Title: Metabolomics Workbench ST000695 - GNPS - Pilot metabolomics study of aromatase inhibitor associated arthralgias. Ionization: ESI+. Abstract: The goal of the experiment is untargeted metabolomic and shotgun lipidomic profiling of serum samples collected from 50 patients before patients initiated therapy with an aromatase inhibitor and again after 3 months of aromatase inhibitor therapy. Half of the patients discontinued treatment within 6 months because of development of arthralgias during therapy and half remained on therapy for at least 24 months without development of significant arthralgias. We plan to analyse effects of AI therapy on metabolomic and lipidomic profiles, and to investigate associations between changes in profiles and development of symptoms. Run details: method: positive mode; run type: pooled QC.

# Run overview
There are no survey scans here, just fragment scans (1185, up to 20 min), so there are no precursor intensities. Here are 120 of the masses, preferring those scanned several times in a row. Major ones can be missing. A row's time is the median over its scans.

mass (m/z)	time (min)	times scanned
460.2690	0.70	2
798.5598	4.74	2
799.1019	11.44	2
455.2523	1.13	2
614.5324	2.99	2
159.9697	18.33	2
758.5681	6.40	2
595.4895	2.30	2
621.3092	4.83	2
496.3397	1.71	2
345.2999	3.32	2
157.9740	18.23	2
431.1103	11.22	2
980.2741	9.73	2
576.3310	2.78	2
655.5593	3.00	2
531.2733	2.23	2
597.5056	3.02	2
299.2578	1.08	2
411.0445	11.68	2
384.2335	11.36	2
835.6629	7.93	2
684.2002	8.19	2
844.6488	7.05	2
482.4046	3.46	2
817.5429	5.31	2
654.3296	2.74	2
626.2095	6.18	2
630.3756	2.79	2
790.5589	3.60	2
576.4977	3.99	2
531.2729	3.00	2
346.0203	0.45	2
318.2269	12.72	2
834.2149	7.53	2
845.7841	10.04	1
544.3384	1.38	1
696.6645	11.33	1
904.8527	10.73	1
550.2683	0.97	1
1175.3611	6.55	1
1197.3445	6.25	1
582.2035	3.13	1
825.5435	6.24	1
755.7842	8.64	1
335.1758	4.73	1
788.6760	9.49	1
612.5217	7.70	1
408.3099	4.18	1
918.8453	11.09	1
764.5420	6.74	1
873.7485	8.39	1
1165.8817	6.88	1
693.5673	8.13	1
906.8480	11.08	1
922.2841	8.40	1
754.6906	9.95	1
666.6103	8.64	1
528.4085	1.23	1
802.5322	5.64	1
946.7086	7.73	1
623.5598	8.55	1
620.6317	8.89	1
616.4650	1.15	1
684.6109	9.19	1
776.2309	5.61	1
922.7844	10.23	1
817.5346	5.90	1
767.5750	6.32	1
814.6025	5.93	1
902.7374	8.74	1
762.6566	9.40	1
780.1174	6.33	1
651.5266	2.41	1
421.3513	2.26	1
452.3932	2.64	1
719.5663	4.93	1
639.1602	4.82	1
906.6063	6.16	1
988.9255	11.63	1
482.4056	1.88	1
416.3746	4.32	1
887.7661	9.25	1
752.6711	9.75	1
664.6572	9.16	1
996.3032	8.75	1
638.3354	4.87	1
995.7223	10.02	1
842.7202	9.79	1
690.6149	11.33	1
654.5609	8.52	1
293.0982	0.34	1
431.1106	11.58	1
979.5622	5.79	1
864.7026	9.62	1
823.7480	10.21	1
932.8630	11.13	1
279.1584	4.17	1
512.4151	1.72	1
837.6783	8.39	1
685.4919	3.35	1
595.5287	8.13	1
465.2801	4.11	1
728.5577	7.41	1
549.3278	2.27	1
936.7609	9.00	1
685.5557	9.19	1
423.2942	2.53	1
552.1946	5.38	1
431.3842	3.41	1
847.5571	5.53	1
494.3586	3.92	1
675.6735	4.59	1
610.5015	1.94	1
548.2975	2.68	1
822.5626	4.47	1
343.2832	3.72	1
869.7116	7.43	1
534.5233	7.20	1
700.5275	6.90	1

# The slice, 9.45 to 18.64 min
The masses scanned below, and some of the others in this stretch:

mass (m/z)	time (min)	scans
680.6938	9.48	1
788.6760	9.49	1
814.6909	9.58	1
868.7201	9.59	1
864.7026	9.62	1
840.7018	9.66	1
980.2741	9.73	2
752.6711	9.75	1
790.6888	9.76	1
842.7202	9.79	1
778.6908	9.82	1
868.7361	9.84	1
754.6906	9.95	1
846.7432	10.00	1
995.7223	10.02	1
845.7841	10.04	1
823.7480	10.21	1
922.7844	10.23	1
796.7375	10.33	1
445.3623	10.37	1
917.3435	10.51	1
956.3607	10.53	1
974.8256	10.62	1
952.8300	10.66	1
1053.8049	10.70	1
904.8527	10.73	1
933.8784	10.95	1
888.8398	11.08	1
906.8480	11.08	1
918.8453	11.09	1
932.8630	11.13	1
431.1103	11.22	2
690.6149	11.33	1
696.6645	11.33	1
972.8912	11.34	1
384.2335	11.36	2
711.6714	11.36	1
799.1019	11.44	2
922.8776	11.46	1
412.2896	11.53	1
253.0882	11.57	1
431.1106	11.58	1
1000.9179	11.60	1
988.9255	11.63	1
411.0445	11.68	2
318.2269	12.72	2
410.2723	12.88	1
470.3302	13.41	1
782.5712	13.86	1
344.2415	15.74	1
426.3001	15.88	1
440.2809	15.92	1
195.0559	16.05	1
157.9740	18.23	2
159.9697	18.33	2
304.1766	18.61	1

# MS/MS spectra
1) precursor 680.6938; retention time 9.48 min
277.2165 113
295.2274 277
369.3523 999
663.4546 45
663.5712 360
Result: Tentative composition C44H90NO3+. A better scan would help confirm this. Confidence 0.82.
Peak formulas, by exact mass:
- m/z 369.3523 C27H45+

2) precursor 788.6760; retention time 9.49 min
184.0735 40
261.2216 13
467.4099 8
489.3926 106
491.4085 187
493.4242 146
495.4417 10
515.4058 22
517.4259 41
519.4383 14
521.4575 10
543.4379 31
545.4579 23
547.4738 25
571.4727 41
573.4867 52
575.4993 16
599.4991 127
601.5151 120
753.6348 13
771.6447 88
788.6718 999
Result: The ion is C49H90NO6+. Confidence 1.00.
Peak formulas, by exact mass:
- m/z 788.6718 precursor
- m/z 573.4867 C37H65O4+
- m/z 571.4727 C37H63O4+
- m/z 547.4738 C35H63O4+
- m/z 545.4579 C35H61O4+
- m/z 521.4575 C33H61O4+
- m/z 517.4259 C33H57O4+
- m/z 495.4417 C31H59O4+
- m/z 493.4242 C31H57O4+
- m/z 491.4085 C31H55O4+
- m/z 489.3926 C31H53O4+
- m/z 467.4099 C29H55O4+
- m/z 261.2216 C18H29O+

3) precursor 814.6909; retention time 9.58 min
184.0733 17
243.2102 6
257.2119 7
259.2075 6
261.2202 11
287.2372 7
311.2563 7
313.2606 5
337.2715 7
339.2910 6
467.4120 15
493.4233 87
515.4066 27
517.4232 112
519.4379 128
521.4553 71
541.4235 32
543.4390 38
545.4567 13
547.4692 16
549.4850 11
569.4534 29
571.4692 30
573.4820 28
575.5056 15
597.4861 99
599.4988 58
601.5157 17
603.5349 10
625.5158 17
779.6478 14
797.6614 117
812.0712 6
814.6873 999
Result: Formula only (level 4): ion C51H92NO6+; adduct uncertain.
Peak formulas, by exact mass:
- m/z 814.6873 precursor
- m/z 603.5349 C39H71O4+
- m/z 597.4861 C39H65O4+
- m/z 575.5056 C37H67O4+
- m/z 545.4567 C35H61O4+
- m/z 543.4390 C35H59O4+
- m/z 541.4235 C35H57O4+
- m/z 521.4553 C33H61O4+
- m/z 517.4232 C33H57O4+
- m/z 493.4233 C31H57O4+
- m/z 467.4120 C29H55O4+
- m/z 339.2910 C21H39O3+
- m/z 287.2372 C20H31O+
- m/z 261.2202 C18H29O+
- m/z 259.2075 C18H27O+
- m/z 257.2119 C15H29O3+
- m/z 243.2102 C18H27+

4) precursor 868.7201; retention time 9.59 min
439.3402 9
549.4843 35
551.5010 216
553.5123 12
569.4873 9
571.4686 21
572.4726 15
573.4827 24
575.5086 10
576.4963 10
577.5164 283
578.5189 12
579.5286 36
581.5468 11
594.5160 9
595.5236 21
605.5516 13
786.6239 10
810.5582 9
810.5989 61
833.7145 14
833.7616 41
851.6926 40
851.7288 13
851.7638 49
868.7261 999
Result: Tentative composition C55H96NO6+.

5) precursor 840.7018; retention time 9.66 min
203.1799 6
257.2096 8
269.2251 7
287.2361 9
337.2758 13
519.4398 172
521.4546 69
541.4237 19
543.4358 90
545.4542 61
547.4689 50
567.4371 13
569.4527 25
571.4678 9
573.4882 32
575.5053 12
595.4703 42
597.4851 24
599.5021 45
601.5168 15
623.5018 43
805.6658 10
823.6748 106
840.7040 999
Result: The ion is C53H94NO6+. Confidence 0.96. Likely class: Glycerolipids.
Peak formulas, by exact mass:
- m/z 840.7040 precursor
- m/z 623.5018 C41H67O4+
- m/z 601.5168 C39H69O4+
- m/z 599.5021 C39H67O4+
- m/z 597.4851 C39H65O4+
- m/z 595.4703 C39H63O4+
- m/z 575.5053 C37H67O4+
- m/z 573.4882 C37H65O4+
- m/z 545.4542 C35H61O4+
- m/z 541.4237 C35H57O4+
- m/z 521.4546 C33H61O4+
- m/z 519.4398 C33H59O4+
- m/z 337.2758 C21H37O3+
- m/z 287.2361 C20H31O+

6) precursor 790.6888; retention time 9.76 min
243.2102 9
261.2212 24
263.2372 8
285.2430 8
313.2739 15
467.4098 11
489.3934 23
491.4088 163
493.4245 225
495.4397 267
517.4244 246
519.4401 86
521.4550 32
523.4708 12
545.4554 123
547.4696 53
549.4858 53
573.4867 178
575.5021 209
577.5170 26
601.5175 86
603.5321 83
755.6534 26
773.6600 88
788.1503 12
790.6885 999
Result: The ion is C49H92NO6+. Confidence 1.00. Likely class: Glycerolipids.
Peak formulas, by exact mass:
- m/z 790.6885 precursor
- m/z 755.6534 C49H87O5+ (H2O + NH3 lost)
- m/z 603.5321 C39H71O4+
- m/z 601.5175 C39H69O4+
- m/z 577.5170 C37H69O4+
- m/z 575.5021 C37H67O4+
- m/z 573.4867 C37H65O4+
- m/z 549.4858 C35H65O4+
- m/z 547.4696 C35H63O4+
- m/z 545.4554 C35H61O4+
- m/z 523.4708 C33H63O4+
- m/z 521.4550 C33H61O4+
- m/z 519.4401 C33H59O4+
- m/z 517.4244 C33H57O4+
- m/z 495.4397 C31H59O4+
- m/z 493.4245 C31H57O4+
- m/z 491.4088 C31H55O4+
- m/z 489.3934 C31H53O4+
- m/z 467.4098 C29H55O4+
- m/z 313.2739 C19H37O3+
- m/z 261.2212 C18H29O+

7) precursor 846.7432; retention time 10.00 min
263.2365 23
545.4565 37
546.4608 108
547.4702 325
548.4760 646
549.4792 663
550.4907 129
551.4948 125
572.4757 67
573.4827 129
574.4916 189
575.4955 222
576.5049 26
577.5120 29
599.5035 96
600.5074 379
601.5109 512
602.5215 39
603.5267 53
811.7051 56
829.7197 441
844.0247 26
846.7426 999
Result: The ion is C53H98NO6+. Confidence 0.93. Likely class: Glycerolipids. What was isolated is the M+2 isotope of that ion.

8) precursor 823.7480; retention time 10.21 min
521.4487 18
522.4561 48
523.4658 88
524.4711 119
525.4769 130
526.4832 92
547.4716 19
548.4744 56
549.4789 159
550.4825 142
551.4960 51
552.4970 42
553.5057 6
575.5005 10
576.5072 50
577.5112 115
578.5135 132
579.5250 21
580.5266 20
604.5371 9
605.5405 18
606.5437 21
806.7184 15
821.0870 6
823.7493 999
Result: The ion is C50H99N2O6+. Another ion of the same compound would help confirm this. Confidence 0.90.
Peak formulas, by exact mass:
- m/z 823.7493 precursor
- m/z 606.5437 C38H72NO4+
- m/z 605.5405 C38H71NO4+•
- m/z 578.5135 C36H68NO4+
- m/z 577.5112 C36H67NO4+•
- m/z 575.5005 C32H67N2O6+
- m/z 552.4970 C34H66NO4+
- m/z 550.4825 C34H64NO4+
- m/z 549.4789 C34H63NO4+•
- m/z 547.4716 C30H63N2O6+
- m/z 526.4832 C32H64NO4+
- m/z 524.4711 C32H62NO4+
- m/z 522.4561 C32H60NO4+
- m/z 521.4487 C32H59NO4+•

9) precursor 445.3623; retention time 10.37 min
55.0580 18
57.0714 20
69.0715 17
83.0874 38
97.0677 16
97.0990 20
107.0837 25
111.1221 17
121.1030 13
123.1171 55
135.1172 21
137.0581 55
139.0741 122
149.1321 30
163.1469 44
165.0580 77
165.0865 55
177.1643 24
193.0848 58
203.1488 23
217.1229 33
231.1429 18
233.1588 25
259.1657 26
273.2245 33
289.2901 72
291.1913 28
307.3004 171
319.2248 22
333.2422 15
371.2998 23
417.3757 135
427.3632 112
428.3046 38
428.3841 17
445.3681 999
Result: Small ions: 135.1172 C10H15+, 123.1171 C9H15+. Formula: undetermined. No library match.

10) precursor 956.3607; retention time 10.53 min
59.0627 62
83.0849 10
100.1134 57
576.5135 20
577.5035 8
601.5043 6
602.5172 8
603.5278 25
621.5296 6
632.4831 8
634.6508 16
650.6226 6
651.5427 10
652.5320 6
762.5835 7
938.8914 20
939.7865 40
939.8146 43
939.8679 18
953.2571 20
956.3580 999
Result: Small ions: 100.1134 C6H14N+, 83.0849 C6H11+. Formula: undetermined. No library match.

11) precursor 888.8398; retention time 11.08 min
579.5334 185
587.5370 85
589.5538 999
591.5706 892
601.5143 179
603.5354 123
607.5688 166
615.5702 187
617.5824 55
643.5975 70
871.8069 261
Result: The ion is C57H110NO5+. Confidence 0.99. Likely class: Glycerolipids.
Peak formulas, by exact mass:
- m/z 615.5702 C41H75O3+
- m/z 607.5688 C39H75O4+
- m/z 603.5354 C39H71O4+
- m/z 591.5706 C39H75O3+
- m/z 589.5538 C39H73O3+
- m/z 579.5334 C37H71O4+

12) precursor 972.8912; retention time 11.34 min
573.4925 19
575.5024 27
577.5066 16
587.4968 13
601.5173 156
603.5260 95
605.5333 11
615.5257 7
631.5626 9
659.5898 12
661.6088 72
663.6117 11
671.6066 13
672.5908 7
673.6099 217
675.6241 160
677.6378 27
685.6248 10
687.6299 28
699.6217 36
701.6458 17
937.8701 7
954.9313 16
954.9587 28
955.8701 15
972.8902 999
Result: The ion is C62H118NO6+. Confidence 1.00. Likely class: Glycerolipids.
Peak formulas, by exact mass:
- m/z 972.8902 precursor
- m/z 955.8701 C62H115O6+ (NH3 lost)
- m/z 701.6458 C46H85O4+
- m/z 699.6217 C45H81NO4+•
- m/z 687.6299 C45H83O4+
- m/z 673.6099 C44H81O4+
- m/z 603.5260 C38H69NO4+•
- m/z 601.5173 C39H69O4+
- m/z 575.5024 C37H67O4+
- m/z 573.4925 C37H65O4+

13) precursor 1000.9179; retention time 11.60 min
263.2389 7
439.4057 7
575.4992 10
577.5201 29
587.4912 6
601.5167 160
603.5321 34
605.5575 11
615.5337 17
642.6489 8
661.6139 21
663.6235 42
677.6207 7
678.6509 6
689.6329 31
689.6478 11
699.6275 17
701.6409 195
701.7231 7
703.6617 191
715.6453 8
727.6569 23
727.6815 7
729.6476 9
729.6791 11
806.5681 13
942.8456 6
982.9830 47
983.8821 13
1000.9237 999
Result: Tentative composition C64H122NO6+. This spectrum alone may not be enough to confirm it. Confidence 0.63.
Peak formulas, by exact mass:
- m/z 1000.9237 precursor
- m/z 729.6791 C48H89O4+
- m/z 727.6569 C48H87O4+
- m/z 703.6617 C46H87O4+
- m/z 699.6275 C46H83O4+
- m/z 689.6478 C45H85O4+
- m/z 689.6329 C44H83NO4+•
- m/z 661.6139 C43H81O4+
- m/z 615.5337 C40H71O4+
- m/z 603.5321 C39H71O4+
- m/z 601.5167 C39H69O4+
- m/z 577.5201 C37H69O4+

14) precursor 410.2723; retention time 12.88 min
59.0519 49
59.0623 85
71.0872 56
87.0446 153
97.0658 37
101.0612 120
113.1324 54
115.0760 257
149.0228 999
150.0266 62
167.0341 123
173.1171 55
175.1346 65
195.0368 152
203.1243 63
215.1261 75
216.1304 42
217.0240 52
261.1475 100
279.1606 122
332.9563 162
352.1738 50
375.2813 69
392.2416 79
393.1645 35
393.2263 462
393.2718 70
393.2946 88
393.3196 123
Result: Small ions: 113.1324 C8H17+, 101.0612 C5H9O2+, 87.0446 C4H7O2+. Formula: undetermined. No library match.

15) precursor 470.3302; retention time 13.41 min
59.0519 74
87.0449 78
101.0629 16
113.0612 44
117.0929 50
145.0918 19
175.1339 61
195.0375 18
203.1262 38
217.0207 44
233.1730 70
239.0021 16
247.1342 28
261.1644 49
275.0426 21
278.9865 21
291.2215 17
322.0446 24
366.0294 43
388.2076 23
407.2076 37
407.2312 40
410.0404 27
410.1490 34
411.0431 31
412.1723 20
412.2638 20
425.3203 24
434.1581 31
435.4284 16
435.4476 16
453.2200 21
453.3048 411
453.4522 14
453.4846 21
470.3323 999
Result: Precursor loses NH3 to 453.3048. Small ions: 113.0612 C6H9O2+, 87.0449 C4H7O2+. Formula: undetermined. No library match.

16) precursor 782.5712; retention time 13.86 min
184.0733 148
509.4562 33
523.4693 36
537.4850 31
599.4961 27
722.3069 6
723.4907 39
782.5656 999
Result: Tentative composition C44H81NO8P+. Confidence 0.56.
Peak formulas, by exact mass:
- m/z 782.5656 precursor
- m/z 509.4562 C32H61O4+
- m/z 184.0733 C5H15NO4P+

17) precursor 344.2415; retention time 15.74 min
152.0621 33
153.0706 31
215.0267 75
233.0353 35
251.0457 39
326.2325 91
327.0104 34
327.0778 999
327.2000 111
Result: Tentative composition C18H34NO5+. This spectrum alone may not be enough to confirm it. Much of the strong signal is not assigned to this ion.

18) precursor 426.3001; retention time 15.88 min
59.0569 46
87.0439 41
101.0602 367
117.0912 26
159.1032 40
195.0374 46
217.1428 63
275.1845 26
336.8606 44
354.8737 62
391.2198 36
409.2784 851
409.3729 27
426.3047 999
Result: Precursor loses NH3 to 409.2784. Tentative formulas, best first: C27H40NO3+, score 0.58. The first would be C27H39NO3 as [M+H]+. Under C27H40NO3+: fragment formulas: 409.2784 C27H37O3+, 159.1032 C8H15O3+, 101.0602 C5H9O2+, 87.0439 C4H7O2+. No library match.

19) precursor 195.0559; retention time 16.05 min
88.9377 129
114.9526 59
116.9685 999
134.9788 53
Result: Reads as inorganic or metal-containing ion. Confidence 0.80.

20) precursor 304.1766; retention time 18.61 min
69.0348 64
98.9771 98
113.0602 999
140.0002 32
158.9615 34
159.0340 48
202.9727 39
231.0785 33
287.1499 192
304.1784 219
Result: Small ions: 69.0348 C4H5O+. Tentative formulas, best first: C14H26NO6+, score 0.26. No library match.

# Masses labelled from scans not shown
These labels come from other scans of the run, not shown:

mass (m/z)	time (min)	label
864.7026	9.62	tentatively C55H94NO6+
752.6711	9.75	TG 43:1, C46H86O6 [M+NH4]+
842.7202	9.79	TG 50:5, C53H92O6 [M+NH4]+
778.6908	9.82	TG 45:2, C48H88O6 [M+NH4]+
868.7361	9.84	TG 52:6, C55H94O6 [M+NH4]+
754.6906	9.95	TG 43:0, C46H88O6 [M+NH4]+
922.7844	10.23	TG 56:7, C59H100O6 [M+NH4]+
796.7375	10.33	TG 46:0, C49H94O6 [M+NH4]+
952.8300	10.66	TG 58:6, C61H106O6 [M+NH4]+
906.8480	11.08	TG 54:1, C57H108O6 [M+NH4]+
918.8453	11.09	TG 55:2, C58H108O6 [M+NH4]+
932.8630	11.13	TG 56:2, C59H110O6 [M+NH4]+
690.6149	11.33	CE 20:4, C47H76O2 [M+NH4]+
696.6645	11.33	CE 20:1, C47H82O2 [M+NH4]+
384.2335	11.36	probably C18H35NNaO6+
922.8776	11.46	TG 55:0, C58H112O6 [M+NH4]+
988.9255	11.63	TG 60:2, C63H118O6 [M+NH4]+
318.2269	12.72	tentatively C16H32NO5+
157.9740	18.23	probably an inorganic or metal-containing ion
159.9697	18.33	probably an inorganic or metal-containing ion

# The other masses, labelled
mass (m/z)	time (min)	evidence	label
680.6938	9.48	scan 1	tentatively C44H90NO3+
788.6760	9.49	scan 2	C49H90NO6+
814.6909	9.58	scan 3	C51H92NO6+
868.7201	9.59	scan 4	perhaps an isotope peak of C55H96NO6+
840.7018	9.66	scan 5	C53H94NO6+
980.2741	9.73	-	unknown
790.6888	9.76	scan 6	C49H92NO6+
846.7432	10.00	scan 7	perhaps an isotope peak of C53H98NO6+
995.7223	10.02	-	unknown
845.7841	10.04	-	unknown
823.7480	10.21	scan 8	probably C50H99N2O6+
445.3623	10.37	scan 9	unknown
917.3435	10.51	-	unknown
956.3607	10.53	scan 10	unknown
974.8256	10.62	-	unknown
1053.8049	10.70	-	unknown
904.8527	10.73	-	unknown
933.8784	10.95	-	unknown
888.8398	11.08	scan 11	C57H110NO5+
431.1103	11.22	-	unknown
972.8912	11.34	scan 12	C62H118NO6+
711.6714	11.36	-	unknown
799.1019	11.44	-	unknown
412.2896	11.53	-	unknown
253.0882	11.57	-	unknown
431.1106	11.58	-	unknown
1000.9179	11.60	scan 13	tentatively C64H122NO6+
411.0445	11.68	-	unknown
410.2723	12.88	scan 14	unknown
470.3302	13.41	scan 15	unknown
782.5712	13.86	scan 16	tentatively C44H81NO8P+
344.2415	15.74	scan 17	tentatively C18H34NO5+ (the spectrum may be mixed)
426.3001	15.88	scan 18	unknown
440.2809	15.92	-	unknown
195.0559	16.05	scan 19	probably an inorganic or metal-containing ion
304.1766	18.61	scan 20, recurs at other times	unknown (perhaps background, or a peak's tail)